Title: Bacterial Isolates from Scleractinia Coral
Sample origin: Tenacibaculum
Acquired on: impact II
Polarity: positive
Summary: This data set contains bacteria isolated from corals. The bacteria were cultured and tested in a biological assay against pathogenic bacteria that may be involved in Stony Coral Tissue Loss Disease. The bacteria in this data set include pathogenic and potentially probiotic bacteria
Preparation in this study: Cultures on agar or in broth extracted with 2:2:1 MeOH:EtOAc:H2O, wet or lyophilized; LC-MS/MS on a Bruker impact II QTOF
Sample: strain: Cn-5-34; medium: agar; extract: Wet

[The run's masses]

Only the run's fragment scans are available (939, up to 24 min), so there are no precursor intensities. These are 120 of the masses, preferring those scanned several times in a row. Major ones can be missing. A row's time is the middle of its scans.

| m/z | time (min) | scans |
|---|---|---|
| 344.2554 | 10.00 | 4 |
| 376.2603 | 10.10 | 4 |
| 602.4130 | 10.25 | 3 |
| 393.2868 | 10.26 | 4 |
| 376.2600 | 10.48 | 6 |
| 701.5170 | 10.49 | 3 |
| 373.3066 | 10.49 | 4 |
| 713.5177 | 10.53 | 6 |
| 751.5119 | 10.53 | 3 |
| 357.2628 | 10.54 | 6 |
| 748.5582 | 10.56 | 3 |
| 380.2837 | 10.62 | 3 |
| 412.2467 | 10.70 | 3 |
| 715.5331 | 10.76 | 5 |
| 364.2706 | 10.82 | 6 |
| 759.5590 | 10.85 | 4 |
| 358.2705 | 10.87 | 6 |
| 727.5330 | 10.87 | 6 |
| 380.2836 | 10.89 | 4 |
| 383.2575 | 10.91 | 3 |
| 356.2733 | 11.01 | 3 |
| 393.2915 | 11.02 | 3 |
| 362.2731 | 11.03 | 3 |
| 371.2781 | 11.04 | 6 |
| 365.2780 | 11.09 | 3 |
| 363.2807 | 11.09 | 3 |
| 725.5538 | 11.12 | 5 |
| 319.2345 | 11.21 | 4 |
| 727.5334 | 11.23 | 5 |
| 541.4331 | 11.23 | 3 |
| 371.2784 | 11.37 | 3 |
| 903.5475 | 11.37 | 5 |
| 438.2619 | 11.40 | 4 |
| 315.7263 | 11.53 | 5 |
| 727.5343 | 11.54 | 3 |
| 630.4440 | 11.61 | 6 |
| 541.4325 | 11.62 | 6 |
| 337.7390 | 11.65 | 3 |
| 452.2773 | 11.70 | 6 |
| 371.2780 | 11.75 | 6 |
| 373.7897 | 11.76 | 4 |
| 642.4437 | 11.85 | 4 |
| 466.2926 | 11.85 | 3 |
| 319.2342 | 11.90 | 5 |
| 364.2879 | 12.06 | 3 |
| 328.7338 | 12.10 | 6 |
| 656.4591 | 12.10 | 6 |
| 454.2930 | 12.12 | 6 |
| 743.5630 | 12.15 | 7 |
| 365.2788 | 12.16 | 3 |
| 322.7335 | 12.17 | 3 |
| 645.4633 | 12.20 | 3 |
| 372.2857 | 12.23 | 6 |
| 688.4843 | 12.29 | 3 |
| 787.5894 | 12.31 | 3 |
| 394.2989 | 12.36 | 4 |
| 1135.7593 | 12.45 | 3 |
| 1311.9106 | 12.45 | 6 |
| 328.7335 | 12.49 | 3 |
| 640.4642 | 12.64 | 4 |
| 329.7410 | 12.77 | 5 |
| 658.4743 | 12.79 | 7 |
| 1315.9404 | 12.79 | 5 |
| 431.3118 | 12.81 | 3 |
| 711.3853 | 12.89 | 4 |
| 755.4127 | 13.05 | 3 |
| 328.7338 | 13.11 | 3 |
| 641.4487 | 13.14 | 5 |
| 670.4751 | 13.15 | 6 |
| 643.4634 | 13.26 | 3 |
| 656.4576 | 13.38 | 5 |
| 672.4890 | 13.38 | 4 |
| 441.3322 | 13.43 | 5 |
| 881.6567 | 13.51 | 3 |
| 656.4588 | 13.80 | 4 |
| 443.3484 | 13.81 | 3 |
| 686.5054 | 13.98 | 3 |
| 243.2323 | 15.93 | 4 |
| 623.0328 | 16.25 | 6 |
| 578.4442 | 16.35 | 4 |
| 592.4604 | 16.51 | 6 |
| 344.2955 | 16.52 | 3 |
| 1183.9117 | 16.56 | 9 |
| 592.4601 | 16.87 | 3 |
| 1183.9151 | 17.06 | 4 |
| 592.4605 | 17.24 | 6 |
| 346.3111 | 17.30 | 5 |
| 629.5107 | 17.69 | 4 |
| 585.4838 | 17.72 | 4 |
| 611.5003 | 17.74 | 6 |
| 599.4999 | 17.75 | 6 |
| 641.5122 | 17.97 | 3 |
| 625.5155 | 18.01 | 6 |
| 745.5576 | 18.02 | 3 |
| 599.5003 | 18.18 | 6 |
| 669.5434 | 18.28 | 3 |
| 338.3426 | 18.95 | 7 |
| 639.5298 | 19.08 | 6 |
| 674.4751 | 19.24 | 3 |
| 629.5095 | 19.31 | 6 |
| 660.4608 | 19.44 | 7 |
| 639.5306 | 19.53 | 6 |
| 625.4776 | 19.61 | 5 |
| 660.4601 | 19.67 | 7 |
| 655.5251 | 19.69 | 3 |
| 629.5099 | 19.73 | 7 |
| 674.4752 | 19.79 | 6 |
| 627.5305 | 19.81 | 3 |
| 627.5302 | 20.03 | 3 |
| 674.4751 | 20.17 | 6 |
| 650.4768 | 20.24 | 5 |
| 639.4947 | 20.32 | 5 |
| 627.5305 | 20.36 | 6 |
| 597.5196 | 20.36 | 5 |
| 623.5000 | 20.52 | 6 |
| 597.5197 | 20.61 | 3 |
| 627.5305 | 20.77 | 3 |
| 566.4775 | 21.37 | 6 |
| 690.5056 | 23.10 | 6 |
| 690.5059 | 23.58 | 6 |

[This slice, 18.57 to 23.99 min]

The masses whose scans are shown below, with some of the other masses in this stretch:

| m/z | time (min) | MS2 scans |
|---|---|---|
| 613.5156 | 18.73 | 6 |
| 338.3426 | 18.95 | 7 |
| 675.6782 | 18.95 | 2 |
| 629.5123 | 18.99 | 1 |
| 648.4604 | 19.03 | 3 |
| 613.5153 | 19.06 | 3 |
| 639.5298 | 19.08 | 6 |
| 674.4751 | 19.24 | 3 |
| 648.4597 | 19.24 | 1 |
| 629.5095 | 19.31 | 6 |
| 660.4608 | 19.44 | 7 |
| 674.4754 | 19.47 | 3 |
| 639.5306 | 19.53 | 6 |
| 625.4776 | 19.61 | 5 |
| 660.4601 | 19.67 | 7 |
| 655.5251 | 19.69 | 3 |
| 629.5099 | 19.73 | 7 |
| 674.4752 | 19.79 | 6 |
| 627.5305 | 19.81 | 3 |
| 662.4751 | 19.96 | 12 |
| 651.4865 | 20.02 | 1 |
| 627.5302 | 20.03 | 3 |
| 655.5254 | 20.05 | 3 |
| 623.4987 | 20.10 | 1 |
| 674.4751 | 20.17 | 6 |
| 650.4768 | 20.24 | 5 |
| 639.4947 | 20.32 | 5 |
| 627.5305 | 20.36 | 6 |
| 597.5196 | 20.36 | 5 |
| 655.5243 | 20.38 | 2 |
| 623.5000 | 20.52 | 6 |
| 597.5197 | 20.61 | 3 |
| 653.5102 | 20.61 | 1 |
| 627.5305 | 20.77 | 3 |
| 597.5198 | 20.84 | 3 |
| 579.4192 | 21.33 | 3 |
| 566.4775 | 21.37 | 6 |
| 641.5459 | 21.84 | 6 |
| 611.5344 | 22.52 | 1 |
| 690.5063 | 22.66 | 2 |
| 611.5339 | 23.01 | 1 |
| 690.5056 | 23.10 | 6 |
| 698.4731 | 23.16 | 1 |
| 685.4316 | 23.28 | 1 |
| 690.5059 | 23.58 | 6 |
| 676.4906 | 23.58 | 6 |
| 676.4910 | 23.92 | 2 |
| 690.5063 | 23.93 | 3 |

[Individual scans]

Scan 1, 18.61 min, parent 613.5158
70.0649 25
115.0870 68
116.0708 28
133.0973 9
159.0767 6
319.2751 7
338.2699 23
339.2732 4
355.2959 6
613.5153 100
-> Ion C35H69N2O6+, likely [M+H]+ of C35H68N2O6; structure open. Confidence 0.99. Class: Carboxylic acids and derivatives.
Possible structures for C35H68N2O6 [M+H]+ (probability): 0.17 CC(C)CCCCCCCCCC(O)CC(=O)OC(CCCCCCCCCC(C)C)CC(=O)NC(CCCN)C(=O)O (in silico) | 0.83 something else

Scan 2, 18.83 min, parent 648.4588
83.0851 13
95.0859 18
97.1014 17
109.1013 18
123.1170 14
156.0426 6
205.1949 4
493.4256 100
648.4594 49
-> Composition C34H67NO8P+; not identified further. Confidence 0.99. Class: Glycerophospholipids.

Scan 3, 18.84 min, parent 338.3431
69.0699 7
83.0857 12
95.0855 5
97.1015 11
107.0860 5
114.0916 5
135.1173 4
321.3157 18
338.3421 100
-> Precursor loses NH3 to 321.3157. Ion C22H44NO+, likely [M+H]+ of C22H43NO; structure open. Confidence 0.93.

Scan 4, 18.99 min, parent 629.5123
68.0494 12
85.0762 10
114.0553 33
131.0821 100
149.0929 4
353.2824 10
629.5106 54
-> Ion formula probably C35H69N2O7+. Confidence 0.54.

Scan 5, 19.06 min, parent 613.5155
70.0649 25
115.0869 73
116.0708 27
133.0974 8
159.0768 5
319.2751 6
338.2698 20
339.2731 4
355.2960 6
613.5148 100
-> Ion C35H69N2O6+, likely [M+H]+ of C35H68N2O6; structure open. Confidence 0.99. Class: Carboxylic acids and derivatives.
Possible structures for C35H68N2O6 [M+H]+ (probability): 0.17 CC(C)CCCCCCCCCC(O)CC(=O)OC(CCCCCCCCCC(C)C)CC(=O)NC(CCCN)C(=O)O (in silico) | 0.83 something else

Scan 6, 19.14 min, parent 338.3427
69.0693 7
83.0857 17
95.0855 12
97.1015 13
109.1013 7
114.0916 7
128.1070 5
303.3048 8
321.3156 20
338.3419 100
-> Precursor loses NH3 to 321.3156, H2O + NH3 to 303.3048. A weak lead: FA 22:1 amide, C22H43NO, [M+H]+. Confidence 0.53.

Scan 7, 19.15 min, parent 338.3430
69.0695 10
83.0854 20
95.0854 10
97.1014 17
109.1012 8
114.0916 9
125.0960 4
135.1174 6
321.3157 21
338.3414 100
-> Precursor loses NH3 to 321.3157. A weak lead: FA 22:1 amide, C22H43NO, [M+H]+. Confidence 0.53.

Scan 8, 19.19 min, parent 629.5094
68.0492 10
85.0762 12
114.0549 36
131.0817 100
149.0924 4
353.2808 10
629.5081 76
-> Ion formula probably C35H69N2O7+. Confidence 0.54.

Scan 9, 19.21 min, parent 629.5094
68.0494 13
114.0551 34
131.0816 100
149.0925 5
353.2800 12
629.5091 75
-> Ion formula probably C35H69N2O7+. Confidence 0.54.

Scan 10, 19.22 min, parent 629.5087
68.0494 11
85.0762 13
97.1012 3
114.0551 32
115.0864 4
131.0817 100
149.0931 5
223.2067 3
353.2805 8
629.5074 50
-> Ion formula probably C35H69N2O7+. Confidence 0.54.

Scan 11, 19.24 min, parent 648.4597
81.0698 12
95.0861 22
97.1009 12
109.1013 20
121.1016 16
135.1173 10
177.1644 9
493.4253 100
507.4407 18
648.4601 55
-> Composition C34H67NO8P+; not identified further. Confidence 0.99. Class: Glycerophospholipids.

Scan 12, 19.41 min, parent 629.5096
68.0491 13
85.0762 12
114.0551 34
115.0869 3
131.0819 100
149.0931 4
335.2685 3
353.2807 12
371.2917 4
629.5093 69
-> Ion formula probably C35H69N2O7+. Confidence 0.54.

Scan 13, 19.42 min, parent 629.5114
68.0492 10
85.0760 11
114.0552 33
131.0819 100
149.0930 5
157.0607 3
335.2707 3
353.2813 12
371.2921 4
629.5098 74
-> Ion formula probably C35H69N2O7+. Confidence 0.54.

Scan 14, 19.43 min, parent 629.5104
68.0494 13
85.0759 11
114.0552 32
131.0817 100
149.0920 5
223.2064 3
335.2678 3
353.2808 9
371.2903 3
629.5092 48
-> Ion formula probably C35H69N2O7+. Confidence 0.54.

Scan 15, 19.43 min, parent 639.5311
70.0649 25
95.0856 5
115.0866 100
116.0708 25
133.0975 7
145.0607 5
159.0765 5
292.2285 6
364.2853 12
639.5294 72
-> Ion C37H71N2O6+, likely [M+H]+ of C37H70N2O6; structure open. A better scan would help confirm this. Confidence 0.85.

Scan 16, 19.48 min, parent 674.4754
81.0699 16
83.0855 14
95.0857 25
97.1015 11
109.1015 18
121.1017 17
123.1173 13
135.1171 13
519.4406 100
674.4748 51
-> Composition C36H69NO8P+; not identified further. Confidence 0.97. Class: Glycerophospholipids.

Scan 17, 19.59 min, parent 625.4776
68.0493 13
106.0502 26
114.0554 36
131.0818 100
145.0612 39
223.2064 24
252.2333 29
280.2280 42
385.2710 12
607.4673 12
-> Precursor loses H2O to 607.4673. Ion C35H65N2O7+, likely [M+H]+ of C35H64N2O7; structure open. A better scan would help confirm this. Confidence 0.79.
Possible structures for C35H64N2O7 [M+H]+ (probability): 0.13 CCCCCC=CCCCCCCCC(=O)OC(CCCCCCC)CCCCCCC(=O)NCC(=O)NC(CO)C(=O)O | 0.07 CC(C)CCCCCCCC=CCCC(=O)OC(CCCCCCCCCC(C)C)CC(=O)NCC(=O)NC(CO)C(=O)O (in silico) | 0.80 something else

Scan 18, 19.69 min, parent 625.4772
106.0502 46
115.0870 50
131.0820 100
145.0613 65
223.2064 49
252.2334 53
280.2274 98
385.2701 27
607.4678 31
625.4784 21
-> Ion C35H65N2O7+, likely [M+H]+ of C35H64N2O7; structure open. Confidence 0.95. Class: Carboxylic acids and derivatives.
Possible structures for C35H64N2O7 [M+H]+ (probability): 0.16 CCCCCC=CCCCCCCCC(=O)OC(CCCCCCC)CCCCCCC(=O)NCC(=O)NC(CO)C(=O)O | 0.11 CC(C)CCCCCCCC=CCCC(=O)OC(CCCCCCCCCC(C)C)CC(=O)NCC(=O)NC(CO)C(=O)O (in silico) | 0.73 something else

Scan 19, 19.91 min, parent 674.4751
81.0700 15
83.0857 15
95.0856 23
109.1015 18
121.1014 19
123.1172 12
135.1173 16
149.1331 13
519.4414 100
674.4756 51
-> Composition C36H69NO8P+; not identified further. Confidence 0.97. Class: Glycerophospholipids.

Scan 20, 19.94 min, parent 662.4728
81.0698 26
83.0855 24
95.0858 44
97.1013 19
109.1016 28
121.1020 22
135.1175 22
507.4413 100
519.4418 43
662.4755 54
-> Composition C35H69NO8P+; not identified further. Confidence 0.99. Class: Glycerophospholipids.

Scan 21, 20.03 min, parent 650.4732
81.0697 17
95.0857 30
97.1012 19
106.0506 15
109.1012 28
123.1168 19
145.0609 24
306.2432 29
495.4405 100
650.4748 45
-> [M+H]+ of PE 29:0, C34H68NO8P. Confidence 0.93.

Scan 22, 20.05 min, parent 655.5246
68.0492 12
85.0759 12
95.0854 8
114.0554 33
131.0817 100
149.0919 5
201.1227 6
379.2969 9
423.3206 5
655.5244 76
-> Ion C37H71N2O7+, likely [M+H]+ of C37H70N2O7; structure open. Confidence 0.77. Class: Carboxylic acids and derivatives.

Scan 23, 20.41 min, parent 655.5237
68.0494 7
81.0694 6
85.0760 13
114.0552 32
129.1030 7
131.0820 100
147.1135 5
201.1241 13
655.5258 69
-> Ion formula probably C37H71N2O7+. Confidence 0.77. Class: Carboxylic acids and derivatives.

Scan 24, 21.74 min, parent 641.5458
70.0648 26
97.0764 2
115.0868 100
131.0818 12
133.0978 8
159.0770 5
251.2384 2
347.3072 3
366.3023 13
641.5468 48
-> Ion C37H73N2O6+, likely [M+H]+ of C37H72N2O6; structure open. Confidence 0.89. Class: Carboxylic acids and derivatives.
Possible structures for C37H72N2O6 [M+H]+ (probability): 0.12 CC(C)CCCCCCCCCCCC(CC(=O)NC(CCCN)C(=O)O)OC(=O)CC(O)CCCCCCCCCC(C)C (in silico) | 0.04 CC(C)CCCCCCCCCCCC(O)CC(=O)NC(CCCN)C(=O)OC(CCCCCCCCCC(C)C)CC(=O)O (in silico) | 0.84 something else

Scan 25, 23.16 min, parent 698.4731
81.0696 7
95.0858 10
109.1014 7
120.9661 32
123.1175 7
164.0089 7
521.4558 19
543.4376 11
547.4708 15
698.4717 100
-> Composition C36H70NNaO8P+; not identified further. Confidence 0.98. Class: Glycerophospholipids.

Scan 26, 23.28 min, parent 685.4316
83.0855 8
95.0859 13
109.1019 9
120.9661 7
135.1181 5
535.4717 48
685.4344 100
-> Ion formula probably C42H63NaO4P+. Another ion of the same compound would help confirm this.

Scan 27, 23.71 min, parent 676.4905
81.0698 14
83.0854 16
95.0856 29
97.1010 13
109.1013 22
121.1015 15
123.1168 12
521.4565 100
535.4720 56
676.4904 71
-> Level 3: PE 31:1 | C36H70NO8P | [M+H]+.

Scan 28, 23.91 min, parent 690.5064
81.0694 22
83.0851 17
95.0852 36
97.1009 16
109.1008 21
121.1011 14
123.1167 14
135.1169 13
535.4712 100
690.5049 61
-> Composition C37H73NO8P+; not identified further. Confidence 1.00. Class: Glycerophospholipids.

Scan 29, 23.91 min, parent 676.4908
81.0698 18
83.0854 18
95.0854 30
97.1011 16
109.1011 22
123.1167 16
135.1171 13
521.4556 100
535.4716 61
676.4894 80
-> Lipid: PE 31:1 (C36H70NO8P, [M+H]+). Only the total of carbons and double bonds is known.

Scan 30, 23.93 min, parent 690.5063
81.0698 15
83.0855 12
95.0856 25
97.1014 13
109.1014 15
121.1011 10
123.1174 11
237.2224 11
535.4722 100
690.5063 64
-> Composition C37H73NO8P+; not identified further. Confidence 1.00. Class: Glycerophospholipids.

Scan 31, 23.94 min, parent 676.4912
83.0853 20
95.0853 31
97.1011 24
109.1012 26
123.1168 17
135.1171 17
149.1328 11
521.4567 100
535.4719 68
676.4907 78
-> [M+H]+ of PE 31:1, C36H70NO8P (rule-based lipid annotation).

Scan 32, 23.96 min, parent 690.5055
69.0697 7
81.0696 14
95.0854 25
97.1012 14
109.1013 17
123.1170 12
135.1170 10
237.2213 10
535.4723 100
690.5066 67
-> Composition C37H73NO8P+; not identified further. Confidence 1.00. Class: Glycerophospholipids.

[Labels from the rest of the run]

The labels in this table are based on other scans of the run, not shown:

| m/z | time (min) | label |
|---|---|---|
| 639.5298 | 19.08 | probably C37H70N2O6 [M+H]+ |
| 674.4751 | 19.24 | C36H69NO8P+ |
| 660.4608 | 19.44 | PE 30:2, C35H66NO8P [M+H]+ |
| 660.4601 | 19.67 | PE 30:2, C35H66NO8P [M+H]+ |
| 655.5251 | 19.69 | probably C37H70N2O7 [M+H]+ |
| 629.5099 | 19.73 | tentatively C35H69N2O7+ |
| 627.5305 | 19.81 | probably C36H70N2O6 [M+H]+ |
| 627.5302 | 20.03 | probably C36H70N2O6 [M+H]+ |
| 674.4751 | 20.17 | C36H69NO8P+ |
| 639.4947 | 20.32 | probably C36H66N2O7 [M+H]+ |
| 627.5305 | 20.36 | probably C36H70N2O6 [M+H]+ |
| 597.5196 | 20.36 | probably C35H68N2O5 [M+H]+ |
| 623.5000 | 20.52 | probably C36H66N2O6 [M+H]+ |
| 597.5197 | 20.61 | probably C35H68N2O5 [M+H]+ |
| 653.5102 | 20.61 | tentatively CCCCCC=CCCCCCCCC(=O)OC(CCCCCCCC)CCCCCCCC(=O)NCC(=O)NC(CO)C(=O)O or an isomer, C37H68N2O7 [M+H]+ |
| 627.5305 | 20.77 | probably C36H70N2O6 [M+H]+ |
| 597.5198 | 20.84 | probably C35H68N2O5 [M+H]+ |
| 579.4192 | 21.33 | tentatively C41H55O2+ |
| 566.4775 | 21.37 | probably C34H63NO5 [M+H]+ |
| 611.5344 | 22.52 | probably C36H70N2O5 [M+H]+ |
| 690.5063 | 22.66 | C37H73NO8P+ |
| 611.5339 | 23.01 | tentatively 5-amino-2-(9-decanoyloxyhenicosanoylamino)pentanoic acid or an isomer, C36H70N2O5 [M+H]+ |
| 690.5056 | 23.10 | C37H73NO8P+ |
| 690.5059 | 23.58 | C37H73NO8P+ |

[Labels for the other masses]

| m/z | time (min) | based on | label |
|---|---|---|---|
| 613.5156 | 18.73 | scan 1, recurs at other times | probably C35H68N2O6 [M+H]+ (perhaps background, or a peak's tail) |
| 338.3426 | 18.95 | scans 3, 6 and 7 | tentatively FA 22:1 amide, C22H43NO [M+H]+, usually a lab contaminant |
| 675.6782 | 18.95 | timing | probably [2M+H]+ of the molecule that gives 338.3426 (tentatively FA 22:1 amide), usually a lab contaminant |
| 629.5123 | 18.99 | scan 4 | tentatively C35H69N2O7+ |
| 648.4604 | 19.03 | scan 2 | C34H67NO8P+ |
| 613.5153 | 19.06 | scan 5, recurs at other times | probably C35H68N2O6 [M+H]+ (perhaps background, or a peak's tail) |
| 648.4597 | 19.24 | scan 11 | C34H67NO8P+ |
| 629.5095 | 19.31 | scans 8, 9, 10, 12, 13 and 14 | tentatively C35H69N2O7+ |
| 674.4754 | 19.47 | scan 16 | C36H69NO8P+ |
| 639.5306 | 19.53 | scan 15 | probably C37H70N2O6 [M+H]+ |
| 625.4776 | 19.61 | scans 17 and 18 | probably C35H64N2O7 [M+H]+ |
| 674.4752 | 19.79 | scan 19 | C36H69NO8P+ |
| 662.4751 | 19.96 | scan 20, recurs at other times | C35H69NO8P+ (perhaps background, or a peak's tail) |
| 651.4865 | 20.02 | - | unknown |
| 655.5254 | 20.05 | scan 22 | probably C37H70N2O7 [M+H]+ |
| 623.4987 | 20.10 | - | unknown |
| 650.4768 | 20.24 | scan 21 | PE 29:0, C34H68NO8P [M+H]+ |
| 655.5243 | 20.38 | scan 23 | tentatively C37H71N2O7+ |
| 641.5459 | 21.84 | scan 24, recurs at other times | probably C37H72N2O6 [M+H]+ (perhaps background, or a peak's tail) |
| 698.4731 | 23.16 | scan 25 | C36H70NNaO8P+ |
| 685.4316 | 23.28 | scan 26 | tentatively C42H63NaO4P+ |
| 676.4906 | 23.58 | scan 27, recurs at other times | PE 31:1, C36H70NO8P [M+H]+ (perhaps background, or a peak's tail) |
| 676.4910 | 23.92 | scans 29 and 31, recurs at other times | PE 31:1, C36H70NO8P [M+H]+ (perhaps background, or a peak's tail) |
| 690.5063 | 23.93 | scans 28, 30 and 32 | C37H73NO8P+ |

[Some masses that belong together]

- At 18.95 min, 2 masses probably come from one molecule, tentatively FA 22:1 amide (C22H43NO), usually a lab contaminant: 338.3426 [M+H]+ and 675.6782 [2M+H]+.